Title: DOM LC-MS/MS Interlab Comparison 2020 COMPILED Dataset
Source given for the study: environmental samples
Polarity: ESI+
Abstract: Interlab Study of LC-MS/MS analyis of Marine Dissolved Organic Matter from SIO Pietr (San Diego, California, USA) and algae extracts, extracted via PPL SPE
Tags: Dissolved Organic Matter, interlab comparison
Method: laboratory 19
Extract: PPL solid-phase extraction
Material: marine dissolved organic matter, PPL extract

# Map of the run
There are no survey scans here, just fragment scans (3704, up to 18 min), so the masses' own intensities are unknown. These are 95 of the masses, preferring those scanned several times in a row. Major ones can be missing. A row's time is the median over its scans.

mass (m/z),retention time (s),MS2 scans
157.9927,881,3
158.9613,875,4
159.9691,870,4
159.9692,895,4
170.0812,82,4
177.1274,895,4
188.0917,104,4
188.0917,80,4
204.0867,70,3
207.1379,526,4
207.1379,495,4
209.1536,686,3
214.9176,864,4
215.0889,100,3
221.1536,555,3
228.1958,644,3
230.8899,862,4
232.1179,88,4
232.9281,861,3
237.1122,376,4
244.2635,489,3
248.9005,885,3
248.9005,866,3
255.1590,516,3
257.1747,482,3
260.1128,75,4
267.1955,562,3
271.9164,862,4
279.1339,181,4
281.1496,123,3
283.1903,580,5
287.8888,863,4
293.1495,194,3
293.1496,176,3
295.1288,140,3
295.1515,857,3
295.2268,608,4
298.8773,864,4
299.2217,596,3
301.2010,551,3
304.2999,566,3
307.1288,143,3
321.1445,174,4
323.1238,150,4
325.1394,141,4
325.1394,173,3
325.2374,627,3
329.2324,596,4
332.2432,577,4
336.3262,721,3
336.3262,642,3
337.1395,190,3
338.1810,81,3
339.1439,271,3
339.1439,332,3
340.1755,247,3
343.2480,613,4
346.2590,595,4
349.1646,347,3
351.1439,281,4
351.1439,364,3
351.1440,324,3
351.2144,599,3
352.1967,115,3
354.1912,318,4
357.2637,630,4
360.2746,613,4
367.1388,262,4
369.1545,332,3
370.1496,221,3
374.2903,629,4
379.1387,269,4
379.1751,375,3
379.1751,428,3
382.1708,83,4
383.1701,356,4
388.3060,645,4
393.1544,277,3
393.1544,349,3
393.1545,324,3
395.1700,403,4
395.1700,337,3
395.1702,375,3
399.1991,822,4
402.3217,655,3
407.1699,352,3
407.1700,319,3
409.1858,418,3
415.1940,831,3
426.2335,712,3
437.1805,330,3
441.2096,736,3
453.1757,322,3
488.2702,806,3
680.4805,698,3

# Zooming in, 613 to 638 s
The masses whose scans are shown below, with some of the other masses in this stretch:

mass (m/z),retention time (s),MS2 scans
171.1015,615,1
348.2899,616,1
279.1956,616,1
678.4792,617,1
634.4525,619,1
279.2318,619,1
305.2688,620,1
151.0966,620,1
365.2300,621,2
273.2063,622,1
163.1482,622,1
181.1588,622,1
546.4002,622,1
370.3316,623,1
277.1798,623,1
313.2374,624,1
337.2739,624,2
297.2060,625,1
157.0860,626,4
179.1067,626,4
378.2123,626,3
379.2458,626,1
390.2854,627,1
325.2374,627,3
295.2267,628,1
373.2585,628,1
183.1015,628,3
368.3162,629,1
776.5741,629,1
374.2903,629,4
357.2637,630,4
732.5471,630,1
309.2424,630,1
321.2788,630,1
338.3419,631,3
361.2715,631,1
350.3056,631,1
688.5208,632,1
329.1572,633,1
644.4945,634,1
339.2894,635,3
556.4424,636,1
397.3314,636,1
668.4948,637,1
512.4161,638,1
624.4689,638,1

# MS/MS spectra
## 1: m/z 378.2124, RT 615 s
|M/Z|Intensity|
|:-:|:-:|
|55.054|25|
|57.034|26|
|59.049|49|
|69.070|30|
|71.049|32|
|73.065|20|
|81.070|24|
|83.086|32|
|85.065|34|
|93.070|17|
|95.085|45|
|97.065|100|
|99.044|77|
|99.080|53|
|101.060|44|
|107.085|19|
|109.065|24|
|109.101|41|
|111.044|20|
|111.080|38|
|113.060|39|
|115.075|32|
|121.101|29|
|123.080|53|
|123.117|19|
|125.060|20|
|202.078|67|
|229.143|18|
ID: Likely formula C17H28O8 ([M+NH4]+, ion C17H32NO8+). Confidence 0.86.
Peak assignments:
- 55.054 = C4H7+
- 57.034 = C3H5O+
- 59.049 = C3H7O+
- 69.070 = C5H9+
- 71.049 = C4H7O+
- 73.065 = C4H9O+
- 81.070 = C6H9+
- 83.086 = C6H11+
- 85.065 = C5H9O+
- 93.070 = C7H9+
- 95.085 = C7H11+
- 97.065 = C6H9O+
- 99.044 = C5H7O2+
- 99.080 = C6H11O+
- 101.060 = C5H9O2+
- 107.085 = C8H11+
- 109.065 = C7H9O+
- 109.101 = C8H13+
- 111.044 = C6H7O2+
- 111.080 = C7H11O+
- 113.060 = C6H9O2+
- 115.075 = C6H11O2+
- 123.117 = C9H15+
- 125.060 = C7H9O2+
- 229.143 = C12H21O4+
Candidates for C17H28O8 [M+NH4]+, with the chance of each:
- C(OCC(COCC1CO1)(COCC1CO1)COCC1CO1)C1CO1: 0.13
- none of these: 0.87

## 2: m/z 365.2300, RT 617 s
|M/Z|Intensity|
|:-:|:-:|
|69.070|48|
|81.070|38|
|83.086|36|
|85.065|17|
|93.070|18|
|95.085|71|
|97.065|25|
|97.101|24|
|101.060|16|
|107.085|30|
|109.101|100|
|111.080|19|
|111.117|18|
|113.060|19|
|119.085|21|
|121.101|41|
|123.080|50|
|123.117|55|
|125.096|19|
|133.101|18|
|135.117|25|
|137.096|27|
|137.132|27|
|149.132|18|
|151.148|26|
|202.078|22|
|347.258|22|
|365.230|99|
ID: Tentative composition C19H34NaO5+. Confidence 0.52.
Peak assignments:
- 69.070 = C5H9+
- 81.070 = C6H9+
- 83.086 = C6H11+
- 85.065 = C5H9O+
- 93.070 = C7H9+
- 95.085 = C7H11+
- 97.065 = C6H9O+
- 97.101 = C7H13+
- 101.060 = C5H9O2+
- 107.085 = C8H11+
- 109.101 = C8H13+
- 111.080 = C7H11O+
- 111.117 = C8H15+
- 113.060 = C6H9O2+
- 119.085 = C9H11+
- 123.117 = C9H15+
- 125.096 = C8H13O+
- 133.101 = C10H13+
- 135.117 = C10H15+
- 137.096 = C9H13O+
- 137.132 = C10H17+
- 149.132 = C11H17+
- 151.148 = C11H19+
- 365.230 = C19H34NaO5+ precursor

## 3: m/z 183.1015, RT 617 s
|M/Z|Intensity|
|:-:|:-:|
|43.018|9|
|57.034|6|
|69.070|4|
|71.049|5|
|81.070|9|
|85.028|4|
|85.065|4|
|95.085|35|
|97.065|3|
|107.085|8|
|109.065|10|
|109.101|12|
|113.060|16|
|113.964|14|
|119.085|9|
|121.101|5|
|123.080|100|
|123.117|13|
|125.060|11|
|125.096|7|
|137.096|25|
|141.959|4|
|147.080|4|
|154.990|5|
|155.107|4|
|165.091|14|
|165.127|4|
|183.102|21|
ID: Likely formula C10H14O3 ([M+H]+, ion C10H15O3+). Confidence 0.86.
Peak assignments:
- 43.018 = C2H3O+
- 57.034 = C3H5O+
- 69.070 = C5H9+
- 71.049 = C4H7O+
- 81.070 = C6H9+
- 85.065 = C5H9O+ loss of C5H6O2
- 95.085 = C7H11+ loss of C3H4O3
- 107.085 = C8H11+ loss of C2H4O3
- 109.065 = C7H9O+ loss of C3H6O2
- 109.101 = C8H13+ loss of C2H2O3
- 113.060 = C6H9O2+ loss of C4H6O
- 119.085 = C9H11+ loss of CH2O2 + H2O
- 125.060 = C7H9O2+ loss of C3H6O
- 125.096 = C8H13O+ loss of C2H2O2
- 137.096 = C9H13O+ loss of CH2O2
- 147.080 = C10H11O+ loss of 2 H2O
- 165.091 = C10H13O2+ loss of H2O
- 183.102 = C10H15O3+ precursor

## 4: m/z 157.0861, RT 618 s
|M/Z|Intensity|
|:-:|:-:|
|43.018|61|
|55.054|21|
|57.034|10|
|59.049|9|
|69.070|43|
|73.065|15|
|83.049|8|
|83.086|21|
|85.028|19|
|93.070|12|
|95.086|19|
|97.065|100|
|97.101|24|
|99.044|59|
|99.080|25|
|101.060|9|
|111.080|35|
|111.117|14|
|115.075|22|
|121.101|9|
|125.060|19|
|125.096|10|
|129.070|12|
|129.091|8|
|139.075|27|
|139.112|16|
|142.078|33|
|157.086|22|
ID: Ion formula C8H13O3+; adduct and structure open. Confidence 1.00.
Peak assignments:
- 43.018 = C2H3O+
- 55.054 = C4H7+
- 57.034 = C3H5O+
- 59.049 = C3H7O+ loss of C5H6O2
- 69.070 = C5H9+ loss of C3H4O3
- 73.065 = C4H9O+ loss of C4H4O2
- 83.049 = C5H7O+ loss of C3H6O2
- 83.086 = C6H11+ loss of C2H2O3
- 85.028 = C4H5O2+ loss of C4H8O
- 93.070 = C7H9+ loss of CH2O2 + H2O
- 95.086 = C7H11+ loss of CH2O3
- 97.065 = C6H9O+ loss of C2H4O2
- 99.044 = C5H7O2+ loss of C3H6O
- 99.080 = C6H11O+ loss of C2H2O2
- 101.060 = C5H9O2+ loss of C3H4O
- 111.080 = C7H11O+ loss of CH2O2
- 115.075 = C6H11O2+ loss of C2H2O
- 125.060 = C7H9O2+ loss of CH4O
- 129.091 = C7H13O2+ loss of CO
- 139.075 = C8H11O2+ loss of H2O
- 157.086 = C8H13O3+ precursor

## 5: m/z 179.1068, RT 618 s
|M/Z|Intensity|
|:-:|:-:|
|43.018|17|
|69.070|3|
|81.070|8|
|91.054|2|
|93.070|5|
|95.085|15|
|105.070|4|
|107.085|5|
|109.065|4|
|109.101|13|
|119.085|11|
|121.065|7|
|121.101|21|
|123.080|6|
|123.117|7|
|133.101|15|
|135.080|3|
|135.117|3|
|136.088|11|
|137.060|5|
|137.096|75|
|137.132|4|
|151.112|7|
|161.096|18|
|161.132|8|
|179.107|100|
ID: Ion formula C11H15O2+; adduct and structure open. Confidence 1.00. Class: Organooxygen compounds.
Peak assignments:
- 43.018 = C2H3O+
- 81.070 = C6H9+ loss of C5H6O2
- 93.070 = C7H9+ loss of C4H6O2
- 95.085 = C7H11+ loss of C4H4O2
- 105.070 = C8H9+ loss of C3H6O2
- 107.085 = C8H11+ loss of C3H4O2
- 109.065 = C7H9O+ loss of C4H6O
- 109.101 = C8H13+ loss of C3H2O2
- 119.085 = C9H11+ loss of C2H4O2
- 121.065 = C8H9O+ loss of C3H6O
- 123.117 = C9H15+ loss of C2O2
- 133.101 = C10H13+ loss of CH2O2
- 136.088 = C9H12O+•
- 137.060 = C8H9O2+ loss of C3H6
- 137.096 = C9H13O+ loss of C2H2O
- 151.112 = C10H15O+ loss of CO
- 161.096 = C11H13O+ loss of H2O
- 179.107 = C11H15O2+ precursor

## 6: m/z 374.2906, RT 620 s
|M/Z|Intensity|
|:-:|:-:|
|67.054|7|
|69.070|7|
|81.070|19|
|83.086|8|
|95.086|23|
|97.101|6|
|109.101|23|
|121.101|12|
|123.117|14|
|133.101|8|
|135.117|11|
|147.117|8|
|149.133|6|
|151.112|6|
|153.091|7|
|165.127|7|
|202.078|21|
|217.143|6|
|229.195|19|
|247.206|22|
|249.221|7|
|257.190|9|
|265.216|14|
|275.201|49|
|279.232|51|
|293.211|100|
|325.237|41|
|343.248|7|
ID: Likely formula C20H36O5 ([M+NH4]+, ion C20H40NO5+). Confidence 0.97.
Peak assignments:
- 67.054 = C5H7+
- 69.070 = C5H9+
- 81.070 = C6H9+
- 83.086 = C6H11+
- 95.086 = C7H11+
- 97.101 = C7H13+
- 109.101 = C8H13+
- 123.117 = C9H15+
- 133.101 = C10H13+
- 135.117 = C10H15+
- 147.117 = C11H15+
- 149.133 = C11H17+
- 151.112 = C10H15O+
- 153.091 = C9H13O2+
- 165.127 = C11H17O+
- 217.143 = C11H21O4+
- 229.195 = C17H25+
- 247.206 = C17H27O+
- 249.221 = C17H29O+
- 257.190 = C18H25O+
- 265.216 = C17H29O2+
- 275.201 = C18H27O2+
- 279.232 = C18H31O2+
- 293.211 = C18H29O3+
- 325.237 = C19H33O4+
- 343.248 = C19H35O5+ loss of CH5N

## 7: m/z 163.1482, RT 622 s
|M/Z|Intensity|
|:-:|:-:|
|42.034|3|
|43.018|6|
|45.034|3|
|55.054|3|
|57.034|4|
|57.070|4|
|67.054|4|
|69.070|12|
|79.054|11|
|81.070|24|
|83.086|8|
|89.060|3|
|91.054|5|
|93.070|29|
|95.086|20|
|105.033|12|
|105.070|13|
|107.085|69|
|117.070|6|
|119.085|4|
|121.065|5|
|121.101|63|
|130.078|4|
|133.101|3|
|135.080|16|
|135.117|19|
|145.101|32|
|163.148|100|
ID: Ion formula C12H19+; adduct and structure open. Confidence 1.00.
Peak assignments:
- 55.054 = C4H7+
- 57.070 = C4H9+
- 67.054 = C5H7+ loss of C7H12
- 69.070 = C5H9+ loss of C7H10
- 79.054 = C6H7+ loss of C6H12
- 81.070 = C6H9+ loss of C6H10
- 83.086 = C6H11+ loss of C6H8
- 91.054 = C7H7+ loss of C5H12
- 93.070 = C7H9+ loss of C5H10
- 95.086 = C7H11+ loss of C5H8
- 105.070 = C8H9+ loss of C4H10
- 107.085 = C8H11+ loss of C4H8
- 119.085 = C9H11+ loss of C3H8
- 133.101 = C10H13+ loss of C2H6
- 135.117 = C10H15+ loss of C2H4
- 163.148 = C12H19+ precursor

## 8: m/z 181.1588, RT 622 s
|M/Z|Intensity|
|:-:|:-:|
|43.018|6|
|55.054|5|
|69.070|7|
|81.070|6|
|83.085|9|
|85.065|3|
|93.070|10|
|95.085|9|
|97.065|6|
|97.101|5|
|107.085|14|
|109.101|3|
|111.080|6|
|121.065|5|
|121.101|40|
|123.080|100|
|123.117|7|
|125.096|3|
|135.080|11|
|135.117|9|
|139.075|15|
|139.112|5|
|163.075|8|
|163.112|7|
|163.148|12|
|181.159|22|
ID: Ion formula C12H21O+; adduct and structure open. Confidence 1.00.
Peak assignments:
- 43.018 = C2H3O+
- 55.054 = C4H7+
- 69.070 = C5H9+
- 81.070 = C6H9+
- 83.085 = C6H11+ loss of C6H10O
- 93.070 = C7H9+ loss of C5H12O
- 95.085 = C7H11+ loss of C5H10O
- 97.065 = C6H9O+ loss of C6H12
- 97.101 = C7H13+ loss of C5H8O
- 107.085 = C8H11+ loss of C4H10O
- 111.080 = C7H11O+ loss of C5H10
- 123.117 = C9H15+ loss of C3H6O
- 135.117 = C10H15+ loss of C2H6O
- 139.112 = C9H15O+ loss of C3H6
- 163.148 = C12H19+ loss of H2O
- 181.159 = C12H21O+ precursor

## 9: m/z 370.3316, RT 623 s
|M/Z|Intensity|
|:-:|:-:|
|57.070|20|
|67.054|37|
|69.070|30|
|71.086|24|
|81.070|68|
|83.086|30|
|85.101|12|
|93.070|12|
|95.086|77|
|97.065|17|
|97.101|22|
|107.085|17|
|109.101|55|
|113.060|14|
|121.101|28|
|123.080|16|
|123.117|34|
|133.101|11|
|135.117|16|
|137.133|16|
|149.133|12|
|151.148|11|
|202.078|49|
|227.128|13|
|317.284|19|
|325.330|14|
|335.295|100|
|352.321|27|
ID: Likely formula C22H43NO3 ([M+H]+, ion C22H44NO3+). Confidence 0.79.
Peak assignments:
- 57.070 = C4H9+
- 67.054 = C5H7+
- 69.070 = C5H9+
- 71.086 = C5H11+
- 81.070 = C6H9+
- 83.086 = C6H11+
- 85.101 = C6H13+
- 93.070 = C7H9+
- 95.086 = C7H11+
- 97.065 = C6H9O+
- 97.101 = C7H13+
- 107.085 = C8H11+
- 109.101 = C8H13+
- 113.060 = C6H9O2+
- 123.117 = C9H15+
- 133.101 = C10H13+
- 135.117 = C10H15+
- 137.133 = C10H17+
- 149.133 = C11H17+
- 151.148 = C11H19+
- 317.284 = C22H37O+ loss of 2 H2O + NH3
- 335.295 = C22H39O2+ loss of H2O + NH3
- 352.321 = C22H42NO2+ loss of H2O

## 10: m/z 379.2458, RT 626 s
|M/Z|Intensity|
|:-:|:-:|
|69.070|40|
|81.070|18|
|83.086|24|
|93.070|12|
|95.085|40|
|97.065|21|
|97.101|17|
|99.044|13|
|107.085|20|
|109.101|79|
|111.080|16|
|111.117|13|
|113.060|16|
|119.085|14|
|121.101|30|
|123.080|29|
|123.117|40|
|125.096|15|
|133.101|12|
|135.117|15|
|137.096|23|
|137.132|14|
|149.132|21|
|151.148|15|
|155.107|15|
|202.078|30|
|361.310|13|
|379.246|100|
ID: Appears at about the same time as scan 6, and the two masses fit one molecule, C20H36O5, as [M+NH4]+ there and [M+Na]+ here. So this ion is probably C20H36NaO5+.
Peak assignments:
- 69.070 = C5H9+
- 81.070 = C6H9+
- 83.086 = C6H11+
- 93.070 = C7H9+
- 95.085 = C7H11+
- 97.065 = C6H9O+
- 97.101 = C7H13+
- 99.044 = C5H7O2+
- 107.085 = C8H11+
- 109.101 = C8H13+
- 111.080 = C7H11O+
- 111.117 = C8H15+
- 113.060 = C6H9O2+
- 119.085 = C9H11+
- 123.117 = C9H15+
- 125.096 = C8H13O+
- 133.101 = C10H13+
- 135.117 = C10H15+
- 137.096 = C9H13O+
- 137.132 = C10H17+
- 149.132 = C11H17+
- 151.148 = C11H19+
- 155.107 = C9H15O2+
- 379.246 = C20H36NaO5+ precursor

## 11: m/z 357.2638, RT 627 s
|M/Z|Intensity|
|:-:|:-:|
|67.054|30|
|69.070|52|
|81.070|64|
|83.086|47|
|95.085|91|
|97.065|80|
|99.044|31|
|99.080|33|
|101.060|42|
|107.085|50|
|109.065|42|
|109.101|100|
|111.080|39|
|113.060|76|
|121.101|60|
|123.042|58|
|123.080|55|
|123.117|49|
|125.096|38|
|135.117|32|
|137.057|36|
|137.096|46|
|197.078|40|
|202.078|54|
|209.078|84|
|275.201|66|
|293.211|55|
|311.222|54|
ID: Elutes with scan 6, and the two masses fit one molecule, C20H36O5, as [M+NH4]+ there and [M+H]+ here. That would make the ion C20H37O5+.
Peak assignments:
- 67.054 = C5H7+
- 69.070 = C5H9+
- 81.070 = C6H9+
- 83.086 = C6H11+
- 95.085 = C7H11+
- 97.065 = C6H9O+
- 99.044 = C5H7O2+
- 99.080 = C6H11O+
- 101.060 = C5H9O2+
- 107.085 = C8H11+
- 109.065 = C7H9O+
- 109.101 = C8H13+
- 111.080 = C7H11O+
- 113.060 = C6H9O2+
- 123.117 = C9H15+
- 125.096 = C8H13O+
- 135.117 = C10H15+
- 137.096 = C9H13O+
- 275.201 = C18H27O2+
- 293.211 = C18H29O3+
- 311.222 = C18H31O4+ loss of C2H6O

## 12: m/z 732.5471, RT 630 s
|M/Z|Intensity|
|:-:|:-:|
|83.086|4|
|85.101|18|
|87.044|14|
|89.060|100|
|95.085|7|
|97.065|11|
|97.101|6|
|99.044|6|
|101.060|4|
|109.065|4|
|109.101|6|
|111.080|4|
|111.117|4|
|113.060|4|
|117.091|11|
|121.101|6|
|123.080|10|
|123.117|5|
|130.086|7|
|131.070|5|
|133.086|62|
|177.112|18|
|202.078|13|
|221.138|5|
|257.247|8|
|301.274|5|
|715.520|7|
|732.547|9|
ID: [M+NH4]+ of C36H74O13; a weak lead is CCCCCCCCCCCCOCCOCCOCCOCCOCCOCCOCCOCCOCCOCCOCCOCCO or something close to it. Confidence 0.52.
Peak assignments:
- 83.086 = C6H11+
- 85.101 = C6H13+
- 87.044 = C4H7O2+
- 89.060 = C4H9O2+
- 95.085 = C7H11+
- 97.065 = C6H9O+
- 97.101 = C7H13+
- 99.044 = C5H7O2+
- 109.065 = C7H9O+
- 109.101 = C8H13+
- 113.060 = C6H9O2+
- 117.091 = C6H13O2+
- 123.117 = C9H15+
- 131.070 = C6H11O3+
- 133.086 = C6H13O3+
- 177.112 = C8H17O4+
- 221.138 = C10H21O5+
- 257.247 = C16H33O2+
- 301.274 = C18H37O3+
- 715.520 = C36H75O13+ loss of NH3
- 732.547 = C36H78NO13+ precursor

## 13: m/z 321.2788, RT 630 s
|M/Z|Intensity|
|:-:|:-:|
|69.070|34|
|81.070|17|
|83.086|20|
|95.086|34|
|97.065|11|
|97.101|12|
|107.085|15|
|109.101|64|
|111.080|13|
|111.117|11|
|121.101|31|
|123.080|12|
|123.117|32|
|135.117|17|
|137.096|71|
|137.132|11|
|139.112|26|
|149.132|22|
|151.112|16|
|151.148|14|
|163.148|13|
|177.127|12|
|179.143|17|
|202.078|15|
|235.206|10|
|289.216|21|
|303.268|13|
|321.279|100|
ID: Ion formula C21H37O2+; adduct and structure open. Confidence 0.98.
Peak assignments:
- 69.070 = C5H9+
- 81.070 = C6H9+
- 83.086 = C6H11+
- 95.086 = C7H11+
- 97.065 = C6H9O+
- 97.101 = C7H13+
- 107.085 = C8H11+
- 109.101 = C8H13+
- 111.080 = C7H11O+
- 111.117 = C8H15+
- 123.117 = C9H15+
- 135.117 = C10H15+
- 137.096 = C9H13O+
- 137.132 = C10H17+
- 139.112 = C9H15O+
- 149.132 = C11H17+
- 151.112 = C10H15O+
- 151.148 = C11H19+
- 163.148 = C12H19+
- 177.127 = C12H17O+
- 179.143 = C12H19O+
- 235.206 = C16H27O+ loss of C5H10O
- 303.268 = C21H35O+ loss of H2O
- 321.279 = C21H37O2+ precursor

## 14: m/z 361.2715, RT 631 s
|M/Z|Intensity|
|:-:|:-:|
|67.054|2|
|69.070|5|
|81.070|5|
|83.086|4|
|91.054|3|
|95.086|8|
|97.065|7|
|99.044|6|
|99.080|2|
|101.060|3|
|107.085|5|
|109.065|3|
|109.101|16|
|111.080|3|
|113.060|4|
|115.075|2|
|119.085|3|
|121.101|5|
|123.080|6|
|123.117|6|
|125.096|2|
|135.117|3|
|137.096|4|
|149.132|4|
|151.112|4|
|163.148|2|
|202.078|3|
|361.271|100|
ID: Ion formula C21H38NaO3+; adduct and structure open. Another ion of the same compound would help confirm this. Confidence 0.95.
Peak assignments:
- 67.054 = C5H7+
- 69.070 = C5H9+
- 81.070 = C6H9+
- 83.086 = C6H11+
- 91.054 = C7H7+
- 95.086 = C7H11+
- 97.065 = C6H9O+
- 99.044 = C5H7O2+
- 99.080 = C6H11O+
- 101.060 = C5H9O2+
- 107.085 = C8H11+
- 109.065 = C7H9O+
- 109.101 = C8H13+
- 111.080 = C7H11O+
- 113.060 = C6H9O2+
- 115.075 = C6H11O2+
- 119.085 = C9H11+
- 123.117 = C9H15+
- 125.096 = C8H13O+
- 135.117 = C10H15+
- 137.096 = C9H13O+
- 149.132 = C11H17+
- 151.112 = C10H15O+
- 163.148 = C12H19+
- 361.271 = C21H38NaO3+ precursor

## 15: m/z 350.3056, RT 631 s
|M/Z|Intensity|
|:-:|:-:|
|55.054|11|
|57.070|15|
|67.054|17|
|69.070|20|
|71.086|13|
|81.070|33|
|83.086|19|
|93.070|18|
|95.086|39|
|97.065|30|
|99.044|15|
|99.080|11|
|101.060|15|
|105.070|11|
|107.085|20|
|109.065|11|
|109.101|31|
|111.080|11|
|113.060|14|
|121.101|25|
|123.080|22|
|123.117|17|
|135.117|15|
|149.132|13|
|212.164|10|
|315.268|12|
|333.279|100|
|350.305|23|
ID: Ion formula C22H40NO2+; adduct and structure open. Confidence 1.00.
Peak assignments:
- 55.054 = C4H7+
- 57.070 = C4H9+
- 67.054 = C5H7+
- 69.070 = C5H9+
- 71.086 = C5H11+
- 81.070 = C6H9+
- 83.086 = C6H11+
- 93.070 = C7H9+
- 95.086 = C7H11+
- 97.065 = C6H9O+
- 99.044 = C5H7O2+
- 99.080 = C6H11O+
- 101.060 = C5H9O2+
- 105.070 = C8H9+
- 107.085 = C8H11+
- 109.065 = C7H9O+
- 109.101 = C8H13+
- 111.080 = C7H11O+
- 113.060 = C6H9O2+
- 123.117 = C9H15+
- 135.117 = C10H15+
- 149.132 = C11H17+
- 212.164 = C12H22NO2+
- 315.268 = C22H35O+ loss of H2O + NH3
- 333.279 = C22H37O2+ loss of NH3
- 350.305 = C22H40NO2+ precursor

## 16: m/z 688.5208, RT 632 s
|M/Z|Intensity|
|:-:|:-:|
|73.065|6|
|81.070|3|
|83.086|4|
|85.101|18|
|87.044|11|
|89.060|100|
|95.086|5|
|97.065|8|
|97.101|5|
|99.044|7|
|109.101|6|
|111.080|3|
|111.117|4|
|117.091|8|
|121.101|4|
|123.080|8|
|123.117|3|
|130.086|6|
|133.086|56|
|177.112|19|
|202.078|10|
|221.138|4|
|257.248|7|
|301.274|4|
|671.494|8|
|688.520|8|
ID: Ion formula C34H74NO12+; adduct and structure open. Confidence 0.98.
Peak assignments:
- 73.065 = C4H9O+
- 83.086 = C6H11+
- 85.101 = C6H13+
- 87.044 = C4H7O2+
- 89.060 = C4H9O2+
- 95.086 = C7H11+
- 97.065 = C6H9O+
- 97.101 = C7H13+
- 99.044 = C5H7O2+
- 109.101 = C8H13+
- 117.091 = C6H13O2+
- 133.086 = C6H13O3+
- 177.112 = C8H17O4+
- 257.248 = C16H33O2+
- 301.274 = C18H37O3+
- 671.494 = C34H71O12+ loss of NH3
- 688.520 = C34H74NO12+ precursor

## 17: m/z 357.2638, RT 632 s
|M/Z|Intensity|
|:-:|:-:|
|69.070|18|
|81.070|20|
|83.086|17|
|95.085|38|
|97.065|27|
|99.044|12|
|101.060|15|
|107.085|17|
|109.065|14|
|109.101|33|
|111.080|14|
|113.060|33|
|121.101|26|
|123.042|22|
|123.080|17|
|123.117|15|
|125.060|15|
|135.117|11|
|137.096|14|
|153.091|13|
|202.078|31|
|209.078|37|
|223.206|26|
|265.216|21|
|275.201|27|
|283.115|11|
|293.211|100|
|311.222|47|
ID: This mass peaks at the same time as that of scan 6, and together they fit one molecule, C20H36O5, as [M+NH4]+ there and [M+H]+ here. That would make the ion C20H37O5+.
Peak assignments:
- 69.070 = C5H9+
- 81.070 = C6H9+
- 83.086 = C6H11+
- 95.085 = C7H11+
- 97.065 = C6H9O+
- 99.044 = C5H7O2+
- 101.060 = C5H9O2+
- 107.085 = C8H11+
- 109.065 = C7H9O+
- 109.101 = C8H13+
- 111.080 = C7H11O+
- 113.060 = C6H9O2+
- 123.117 = C9H15+
- 125.060 = C7H9O2+
- 135.117 = C10H15+
- 137.096 = C9H13O+
- 153.091 = C9H13O2+
- 223.206 = C15H27O+
- 265.216 = C17H29O2+ loss of C3H8O3
- 275.201 = C18H27O2+
- 293.211 = C18H29O3+
- 311.222 = C18H31O4+ loss of C2H6O

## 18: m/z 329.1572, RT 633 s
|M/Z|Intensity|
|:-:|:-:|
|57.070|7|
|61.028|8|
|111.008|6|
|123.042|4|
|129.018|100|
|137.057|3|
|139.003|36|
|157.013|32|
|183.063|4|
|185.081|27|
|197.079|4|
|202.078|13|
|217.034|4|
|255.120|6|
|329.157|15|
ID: Likely formula C14H26O7 ([M+Na]+, ion C14H26NaO7+). This scan alone may not settle the call. Confidence 0.75.
Peak assignments:
- 57.070 = C4H9+
- 61.028 = C2H5O2+
- 111.008 = C5H3O3+
- 123.042 = C5H8NaO2+
- 129.018 = C5H5O4+
- 157.013 = C6H5O5+
- 183.063 = C7H12NaO4+
- 185.081 = C9H13O4+
- 255.120 = C11H20NaO5+ loss of C3H6O2
- 329.157 = C14H26NaO7+ precursor

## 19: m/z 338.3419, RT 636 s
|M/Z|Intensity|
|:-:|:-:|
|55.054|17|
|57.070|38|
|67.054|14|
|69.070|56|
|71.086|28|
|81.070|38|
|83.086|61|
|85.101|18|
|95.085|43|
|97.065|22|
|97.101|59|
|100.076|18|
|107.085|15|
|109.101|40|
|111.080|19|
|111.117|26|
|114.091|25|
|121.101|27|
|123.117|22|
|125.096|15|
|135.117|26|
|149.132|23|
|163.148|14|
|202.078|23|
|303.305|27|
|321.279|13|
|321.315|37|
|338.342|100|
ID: Likely formula C22H43NO ([M+H]+, ion C22H44NO+). Confidence 0.94.
Peak assignments:
- 55.054 = C4H7+
- 57.070 = C4H9+
- 67.054 = C5H7+
- 69.070 = C5H9+
- 71.086 = C5H11+
- 81.070 = C6H9+
- 83.086 = C6H11+
- 85.101 = C6H13+
- 95.085 = C7H11+
- 97.065 = C6H9O+
- 97.101 = C7H13+
- 100.076 = C5H10NO+
- 107.085 = C8H11+
- 109.101 = C8H13+
- 111.080 = C7H11O+
- 111.117 = C8H15+
- 114.091 = C6H12NO+
- 123.117 = C9H15+
- 125.096 = C8H13O+
- 135.117 = C10H15+
- 149.132 = C11H17+
- 163.148 = C12H19+
- 303.305 = C22H39+ loss of H2O + NH3
- 321.315 = C22H41O+ loss of NH3
- 338.342 = C22H44NO+ precursor

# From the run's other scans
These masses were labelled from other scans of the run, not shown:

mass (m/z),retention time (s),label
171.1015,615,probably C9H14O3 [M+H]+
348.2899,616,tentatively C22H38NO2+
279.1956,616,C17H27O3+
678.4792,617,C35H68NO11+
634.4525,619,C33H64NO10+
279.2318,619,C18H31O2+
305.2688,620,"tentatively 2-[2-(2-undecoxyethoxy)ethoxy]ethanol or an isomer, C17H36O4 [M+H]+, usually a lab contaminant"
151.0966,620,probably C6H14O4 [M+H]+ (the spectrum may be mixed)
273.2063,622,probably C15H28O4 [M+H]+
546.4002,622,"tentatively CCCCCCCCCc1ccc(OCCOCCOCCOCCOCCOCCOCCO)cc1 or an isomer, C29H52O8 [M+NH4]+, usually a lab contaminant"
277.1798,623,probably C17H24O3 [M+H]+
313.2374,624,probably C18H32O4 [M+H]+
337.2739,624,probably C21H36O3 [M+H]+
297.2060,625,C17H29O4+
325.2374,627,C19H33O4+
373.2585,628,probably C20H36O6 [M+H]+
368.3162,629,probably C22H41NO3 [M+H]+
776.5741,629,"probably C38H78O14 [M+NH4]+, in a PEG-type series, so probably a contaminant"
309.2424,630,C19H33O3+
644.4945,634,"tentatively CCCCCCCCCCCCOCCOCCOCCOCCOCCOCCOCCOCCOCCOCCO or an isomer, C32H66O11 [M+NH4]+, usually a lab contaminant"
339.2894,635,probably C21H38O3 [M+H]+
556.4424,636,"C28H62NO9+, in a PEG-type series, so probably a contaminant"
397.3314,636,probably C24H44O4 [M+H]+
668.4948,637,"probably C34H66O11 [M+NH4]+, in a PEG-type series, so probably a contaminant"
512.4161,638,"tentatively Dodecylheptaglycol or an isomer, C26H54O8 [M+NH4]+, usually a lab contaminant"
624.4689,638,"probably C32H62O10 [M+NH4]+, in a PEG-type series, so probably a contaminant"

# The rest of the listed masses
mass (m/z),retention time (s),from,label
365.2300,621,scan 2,tentatively C19H34NaO5+
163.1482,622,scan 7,C12H19+
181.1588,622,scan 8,C12H21O+
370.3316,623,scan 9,probably C22H43NO3 [M+H]+
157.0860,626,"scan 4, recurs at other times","C8H13O3+ (perhaps background, or a peak's tail)"
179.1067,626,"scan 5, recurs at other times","C11H15O2+ (perhaps background, or a peak's tail)"
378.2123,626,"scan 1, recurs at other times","probably C17H28O8 [M+NH4]+ (perhaps background, or a peak's tail)"
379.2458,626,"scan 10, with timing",probably [M+Na]+ of the molecule that gives 357.2637 (C20H36O5)
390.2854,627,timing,probably [M+NH4]+ of the molecule that gives 373.2585 (C20H36O6)
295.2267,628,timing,probably [M+H-H2O]+ of the molecule that gives 313.2374 (C18H32O4)
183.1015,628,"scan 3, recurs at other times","probably C10H14O3 [M+H]+ (perhaps background, or a peak's tail)"
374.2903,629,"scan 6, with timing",probably [M+NH4]+ of the molecule that gives 357.2637 (C20H36O5)
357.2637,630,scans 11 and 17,probably C20H36O5 [M+H]+
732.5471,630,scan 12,"tentatively CCCCCCCCCCCCOCCOCCOCCOCCOCCOCCOCCOCCOCCOCCOCCOCCO or an isomer, C36H74O13 [M+NH4]+, usually a lab contaminant"
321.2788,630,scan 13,C21H37O2+
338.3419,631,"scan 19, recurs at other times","probably C22H43NO [M+H]+ (perhaps background, or a peak's tail)"
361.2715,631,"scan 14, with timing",probably [M+Na]+ of the molecule that gives 339.2894 (C21H38O3)
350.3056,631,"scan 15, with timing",probably [M+H-H2O]+ of the molecule that gives 368.3162 (C22H41NO3)
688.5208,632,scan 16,"C34H74NO12+, in a PEG-type series, so probably a contaminant"
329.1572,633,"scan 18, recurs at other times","probably C14H26O7 [M+Na]+ (perhaps background, or a peak's tail)"

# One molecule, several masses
- At 624 s, 2 masses probably come from one molecule, C18H32O4: 313.2374 [M+H]+ and 295.2267 [M+H-H2O]+.
- At 628 s, 2 masses probably come from one molecule, C20H36O6: 373.2585 [M+H]+ and 390.2854 [M+NH4]+.
- At 629 s, 2 masses probably come from one molecule, C22H41NO3: 368.3162 [M+H]+ and 350.3056 [M+H-H2O]+.
- At 630 s, 3 masses probably come from one molecule, C20H36O5: 357.2637 [M+H]+, 379.2458 [M+Na]+ and 374.2903 [M+NH4]+.
- At 635 s, 2 masses probably come from one molecule, C21H38O3: 339.2894 [M+H]+ and 361.2715 [M+Na]+.